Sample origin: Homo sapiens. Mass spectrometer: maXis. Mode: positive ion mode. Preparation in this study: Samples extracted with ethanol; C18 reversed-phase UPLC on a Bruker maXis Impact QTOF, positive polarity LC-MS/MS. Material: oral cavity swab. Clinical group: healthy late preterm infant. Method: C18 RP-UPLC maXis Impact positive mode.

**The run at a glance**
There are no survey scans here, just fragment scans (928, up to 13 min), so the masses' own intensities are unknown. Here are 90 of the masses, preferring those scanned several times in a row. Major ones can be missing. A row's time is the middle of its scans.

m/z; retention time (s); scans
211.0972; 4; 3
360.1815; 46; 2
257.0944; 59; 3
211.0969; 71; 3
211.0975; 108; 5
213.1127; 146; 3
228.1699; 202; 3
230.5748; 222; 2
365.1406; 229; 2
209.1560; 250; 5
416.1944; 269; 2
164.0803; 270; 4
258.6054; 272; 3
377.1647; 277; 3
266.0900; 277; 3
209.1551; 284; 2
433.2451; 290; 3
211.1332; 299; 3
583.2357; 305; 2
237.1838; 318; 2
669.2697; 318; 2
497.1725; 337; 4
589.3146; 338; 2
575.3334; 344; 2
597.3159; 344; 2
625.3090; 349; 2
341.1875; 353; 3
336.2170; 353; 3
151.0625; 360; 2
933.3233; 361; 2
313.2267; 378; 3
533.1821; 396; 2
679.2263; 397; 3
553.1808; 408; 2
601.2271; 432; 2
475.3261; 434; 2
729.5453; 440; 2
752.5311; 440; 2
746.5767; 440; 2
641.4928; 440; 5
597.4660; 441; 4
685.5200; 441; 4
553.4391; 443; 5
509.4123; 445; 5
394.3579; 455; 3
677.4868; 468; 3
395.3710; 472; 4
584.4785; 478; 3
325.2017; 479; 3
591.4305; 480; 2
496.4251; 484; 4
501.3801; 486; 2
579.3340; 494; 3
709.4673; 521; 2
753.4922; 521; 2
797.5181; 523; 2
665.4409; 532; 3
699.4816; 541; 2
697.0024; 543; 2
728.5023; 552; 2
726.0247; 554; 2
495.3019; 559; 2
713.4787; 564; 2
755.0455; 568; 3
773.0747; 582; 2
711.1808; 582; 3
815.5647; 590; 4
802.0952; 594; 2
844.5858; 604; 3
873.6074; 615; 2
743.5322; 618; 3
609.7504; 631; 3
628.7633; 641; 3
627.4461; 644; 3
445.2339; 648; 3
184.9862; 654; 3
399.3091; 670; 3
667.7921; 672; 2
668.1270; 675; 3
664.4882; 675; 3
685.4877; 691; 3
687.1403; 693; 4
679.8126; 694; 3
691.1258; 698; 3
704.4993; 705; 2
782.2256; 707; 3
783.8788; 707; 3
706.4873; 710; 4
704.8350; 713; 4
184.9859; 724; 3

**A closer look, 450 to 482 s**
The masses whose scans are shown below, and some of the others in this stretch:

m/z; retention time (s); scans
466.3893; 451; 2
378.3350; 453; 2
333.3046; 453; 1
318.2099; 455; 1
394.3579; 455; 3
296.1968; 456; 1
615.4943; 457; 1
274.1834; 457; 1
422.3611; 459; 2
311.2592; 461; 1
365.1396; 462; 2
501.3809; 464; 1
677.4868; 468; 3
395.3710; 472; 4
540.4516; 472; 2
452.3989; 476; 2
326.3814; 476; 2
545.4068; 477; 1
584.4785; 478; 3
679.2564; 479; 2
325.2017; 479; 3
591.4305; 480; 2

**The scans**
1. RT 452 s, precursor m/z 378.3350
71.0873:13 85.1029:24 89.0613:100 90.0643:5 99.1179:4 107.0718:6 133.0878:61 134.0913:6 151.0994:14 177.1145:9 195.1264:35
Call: By mass alone: 89.0613 C4H9O2+, 85.1029 C6H13+, 71.0873 C5H11+. Possible markers: 89.0613 (polyethylene glycol unit).

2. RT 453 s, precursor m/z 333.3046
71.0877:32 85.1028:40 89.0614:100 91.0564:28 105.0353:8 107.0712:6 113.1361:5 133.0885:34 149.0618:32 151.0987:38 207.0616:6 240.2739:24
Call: Ion formula probably C19H41O4+. This scan alone may not settle the call. Estimated probability 0.68.
Possible structures for C19H40O4 [M+H]+ (probability):
- 0.27 2-[2-(2-tridecoxyethoxy)ethoxy]ethanol, CCCCCCCCCCCCCOCCOCCOCCO
- 0.04 2-[2-[2-(11-methyldodecoxy)ethoxy]ethoxy]ethanol, CC(C)CCCCCCCCCCOCCOCCOCCO
- 0.69 other
Fragment ions:
- 151.0987 C6H15O4+
- 107.0712 C4H11O3+
- 91.0564 C7H7+
- 85.1028 C6H13+
- 71.0877 C5H11+

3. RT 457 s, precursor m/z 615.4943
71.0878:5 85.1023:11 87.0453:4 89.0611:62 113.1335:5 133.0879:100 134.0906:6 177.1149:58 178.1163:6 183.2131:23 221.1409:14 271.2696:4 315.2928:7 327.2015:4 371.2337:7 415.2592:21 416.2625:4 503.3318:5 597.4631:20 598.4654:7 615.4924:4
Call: Candidate ion formulas, none certain: C34H67N2O7+, score 0.71. Assuming C34H67N2O7+: assigned product ions: 315.2928 C19H39O3+, 183.2131 C13H27+, 113.1335 C8H17+, 87.0453 C4H7O2+, 85.1023 C6H13+, 71.0878 C5H11+.

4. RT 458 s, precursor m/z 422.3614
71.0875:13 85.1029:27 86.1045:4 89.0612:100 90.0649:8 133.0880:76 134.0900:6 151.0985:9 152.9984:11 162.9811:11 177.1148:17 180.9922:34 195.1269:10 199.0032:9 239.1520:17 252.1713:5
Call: By mass alone: 89.0612 C4H9O2+, 85.1029 C6H13+, 71.0875 C5H11+. Possible markers: 89.0612 (polyethylene glycol unit).

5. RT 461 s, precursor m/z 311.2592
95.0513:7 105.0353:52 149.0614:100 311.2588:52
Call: Ion formula probably C19H35O3+. Another ion of the same compound would help confirm this.

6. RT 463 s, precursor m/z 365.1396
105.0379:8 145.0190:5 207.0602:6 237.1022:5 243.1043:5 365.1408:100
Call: Ion formula probably C20H22NaO5+. This scan alone may not settle the call.

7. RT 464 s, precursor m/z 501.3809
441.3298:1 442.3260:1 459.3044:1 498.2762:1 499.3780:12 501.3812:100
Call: Ion formula probably C26H54NaO7+. Another ion of the same compound would help confirm this.

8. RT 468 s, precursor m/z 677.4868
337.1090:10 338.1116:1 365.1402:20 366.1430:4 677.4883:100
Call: Ion formula probably C34H70NaO11+. Another ion of the same compound would help confirm this.

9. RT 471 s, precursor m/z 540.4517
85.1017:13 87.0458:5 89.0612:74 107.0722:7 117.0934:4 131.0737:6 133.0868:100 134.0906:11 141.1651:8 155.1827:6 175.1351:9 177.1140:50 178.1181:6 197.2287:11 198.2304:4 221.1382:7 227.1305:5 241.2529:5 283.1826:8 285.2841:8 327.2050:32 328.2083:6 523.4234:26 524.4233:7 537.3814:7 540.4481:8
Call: Ion formula probably C28H62NO8+. This scan alone may not settle the call. Estimated probability 0.66.
Possible structures for C28H58O8 [M+NH4]+ (probability):
- 0.35 CCCCCCCCCCCCCCOCCOCCOCCOCCOCCOCCOCCO
- 0.65 other
Fragment ions:
- 540.4481 C28H62NO8+ (precursor)
- 524.4233 C27H58NO8+ (loss of CH4)
- 523.4234 C28H59O8+ (loss of NH3)
- 327.2050 C14H31O8+
- 241.2529 C16H33O+
- 227.1305 C12H19O4+
- 197.2287 C14H29+
- 175.1351 C9H19O3+
- 141.1651 C10H21+
- 117.0934 C6H13O2+
- 107.0722 C4H11O3+
- 87.0458 C4H7O2+
- 85.1017 C6H13+

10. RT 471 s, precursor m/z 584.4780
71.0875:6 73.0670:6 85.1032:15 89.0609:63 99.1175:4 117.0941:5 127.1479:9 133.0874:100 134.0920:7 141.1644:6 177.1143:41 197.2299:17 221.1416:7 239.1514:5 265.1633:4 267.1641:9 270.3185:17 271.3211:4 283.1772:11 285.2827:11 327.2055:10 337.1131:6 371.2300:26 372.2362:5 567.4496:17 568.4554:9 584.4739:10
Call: [M+NH4]+ of C30H62O9; a weak lead is CCCCCCCCCCCCCCOCCOCCOCCOCCOCCOCCOCCOCCO or something close to it. Estimated probability 0.61. Likely class: Organooxygen compounds.
Fragment ions:
- 584.4739 C30H66NO9+ (precursor)
- 567.4496 C30H63O9+ (loss of NH3)
- 371.2300 C16H35O9+
- 327.2055 C14H31O8+
- 285.2827 C18H37O2+
- 283.1772 C12H27O7+
- 270.3185 C18H40N+
- 239.1514 C10H23O6+
- 221.1416 C10H21O5+
- 197.2299 C14H29+
- 177.1143 C8H17O4+
- 141.1644 C10H21+
- 133.0874 C6H13O3+
- 127.1479 C9H19+
- 99.1175 C7H15+
- 89.0609 C4H9O2+
- 85.1032 C6H13+
- 73.0670 C4H9O+
- 71.0875 C5H11+

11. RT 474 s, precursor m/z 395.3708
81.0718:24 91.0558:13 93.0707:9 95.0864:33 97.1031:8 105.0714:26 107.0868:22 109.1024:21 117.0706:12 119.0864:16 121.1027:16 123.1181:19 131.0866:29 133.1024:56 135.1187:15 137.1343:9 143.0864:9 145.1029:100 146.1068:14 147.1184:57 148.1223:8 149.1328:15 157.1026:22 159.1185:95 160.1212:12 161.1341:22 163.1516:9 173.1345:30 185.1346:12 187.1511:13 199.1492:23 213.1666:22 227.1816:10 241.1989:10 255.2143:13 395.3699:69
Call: Ion formula probably C29H47+. Estimated probability 0.88. Likely class: Steroids and steroid derivatives.
Possible structures (probability):
- 0.19 Ikshusterol, CCC(CCC(C)C1CCC2C3C(O)C=C4CC(O)CCC4(C)C3CCC12C)C(C)C as [M+H-2H2O]+
- 0.04 Stigmast-4-ene-3,6-diol, CCC(CCC(C)C1CCC2C3CC(O)C4=CC(O)CCC4(C)C3CCC12C)C(C)C as [M+H-2H2O]+
- 0.04 CCC(CCC(C)C1CCC2C3C=CC4=CC=CCC4(C)C3CCC12C)C(C)C as [M+H]+
- 0.73 other
Fragment ions:
- 395.3699 C29H47+ (precursor)
- 255.2143 C19H27+
- 241.1989 C18H25+
- 227.1816 C17H23+
- 213.1666 C16H21+
- 199.1492 C15H19+
- 187.1511 C14H19+
- 185.1346 C14H17+
- 173.1345 C13H17+
- 161.1341 C12H17+
- 159.1185 C12H15+
- 157.1026 C12H13+
- 149.1328 C11H17+
- 147.1184 C11H15+
- 145.1029 C11H13+
- 143.0864 C11H11+
- 137.1343 C10H17+
- 135.1187 C10H15+
- 133.1024 C10H13+
- 131.0866 C10H11+
- 123.1181 C9H15+
- 121.1027 C9H13+
- 119.0864 C9H11+
- 117.0706 C9H9+
- 109.1024 C8H13+
- 107.0868 C8H11+
- 105.0714 C8H9+
- 97.1031 C7H13+
- 95.0864 C7H11+
- 93.0707 C7H9+
- 91.0558 C7H7+
- 81.0718 C6H9+

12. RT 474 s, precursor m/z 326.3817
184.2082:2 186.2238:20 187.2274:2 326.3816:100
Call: [M]+ of C22H48N; a weak lead is Didecyl-dimethylammonium, CCCCCCCCCC[N+](C)(C)CCCCCCCCCC or something close to it. Estimated probability 0.66. Likely class: Organonitrogen compounds. This scan alone may not settle the call.
Fragment ions:
- 326.3816 C22H48N+ (precursor)
- 186.2238 C12H28N+
- 184.2082 C12H26N+

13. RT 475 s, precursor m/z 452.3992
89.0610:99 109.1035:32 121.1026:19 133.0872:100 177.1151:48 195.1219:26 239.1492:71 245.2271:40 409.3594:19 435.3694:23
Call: Likely CCCCCCCCCCCCCCOCCOCCOCCOCCOCCO or a close isomer (C24H50O6, [M+NH4]+). Estimated probability 0.72. Likely class: Organooxygen compounds.
Fragment ions:
- 435.3694 C24H51O6+ (loss of NH3)
- 245.2271 C18H29+
- 239.1492 C10H23O6+
- 195.1219 C8H19O5+
- 121.1026 C9H13+
- 109.1035 C8H13+

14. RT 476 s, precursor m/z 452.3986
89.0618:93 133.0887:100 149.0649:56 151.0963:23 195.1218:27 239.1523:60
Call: The ion is C24H54NO6+. Estimated probability 0.97. Likely class: Organooxygen compounds.
Fragment ions:
- 239.1523 C10H23O6+
- 195.1218 C8H19O5+
- 151.0963 C6H15O4+

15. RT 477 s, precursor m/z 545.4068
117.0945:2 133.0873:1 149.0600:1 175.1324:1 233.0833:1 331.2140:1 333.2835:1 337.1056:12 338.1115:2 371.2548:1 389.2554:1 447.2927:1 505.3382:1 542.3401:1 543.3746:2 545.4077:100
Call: Ion formula probably C28H58NaO8+. Another ion of the same compound would help confirm this.

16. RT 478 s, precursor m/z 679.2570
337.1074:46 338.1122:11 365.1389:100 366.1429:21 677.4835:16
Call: Candidate ion formulas, none certain: C33H43O15+, score 0.25; C40H39O10+, score 0.09.

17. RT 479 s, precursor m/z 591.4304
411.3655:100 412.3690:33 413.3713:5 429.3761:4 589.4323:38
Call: Ion C35H59O7+, likely [M+H]+ of C35H58O7; structure open. This scan alone may not settle the call. Estimated probability 0.88.
Possible structures for C35H58O7 [M+H]+ (probability):
- 0.43 CCC(CCC(C)C1CCC2C3C(=O)C=C4CC(OC5OC(CO)C(O)C(O)C5O)CCC4(C)C3CCC12C)C(C)C
- 0.57 other
Fragment ions:
- 429.3761 C29H49O2+
- 411.3655 C29H47O+

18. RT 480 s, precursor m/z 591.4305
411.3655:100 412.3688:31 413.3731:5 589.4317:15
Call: Ion C35H59O7+, likely [M+H]+ of C35H58O7; structure open. Estimated probability 0.95.
Possible structures for C35H58O7 [M+H]+ (probability):
- 0.47 CCC(CCC(C)C1CCC2C3C(=O)C=C4CC(OC5OC(CO)C(O)C(O)C5O)CCC4(C)C3CCC12C)C(C)C
- 0.53 other
Fragment ions:
- 411.3655 C29H47O+

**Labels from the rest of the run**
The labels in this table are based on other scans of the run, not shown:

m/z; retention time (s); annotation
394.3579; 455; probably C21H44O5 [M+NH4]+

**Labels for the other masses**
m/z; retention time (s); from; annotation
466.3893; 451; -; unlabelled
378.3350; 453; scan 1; unlabelled
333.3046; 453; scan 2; tentatively C19H41O4+
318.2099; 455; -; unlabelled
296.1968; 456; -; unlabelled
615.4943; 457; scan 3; unlabelled
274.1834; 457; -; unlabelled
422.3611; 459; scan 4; unlabelled
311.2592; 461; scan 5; tentatively C19H35O3+
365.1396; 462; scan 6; tentatively C20H22NaO5+
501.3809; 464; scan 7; tentatively C26H54NaO7+
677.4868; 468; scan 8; tentatively C34H70NaO11+
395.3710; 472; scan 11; tentatively C29H47+
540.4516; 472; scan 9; tentatively C28H62NO8+
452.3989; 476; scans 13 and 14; likely CCCCCCCCCCCCCCOCCOCCOCCOCCOCCO or an isomer, C24H50O6 [M+NH4]+, usually a lab contaminant
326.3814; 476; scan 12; tentatively Didecyl-dimethylammonium or an isomer, C22H48N [M]+, usually a lab contaminant
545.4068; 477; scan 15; tentatively C28H58NaO8+
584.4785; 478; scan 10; tentatively CCCCCCCCCCCCCCOCCOCCOCCOCCOCCOCCOCCOCCO or an isomer, C30H62O9 [M+NH4]+, usually a lab contaminant
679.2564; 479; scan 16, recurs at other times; unlabelled (perhaps background, or a peak's tail)
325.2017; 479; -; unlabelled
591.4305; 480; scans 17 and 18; probably C35H58O7 [M+H]+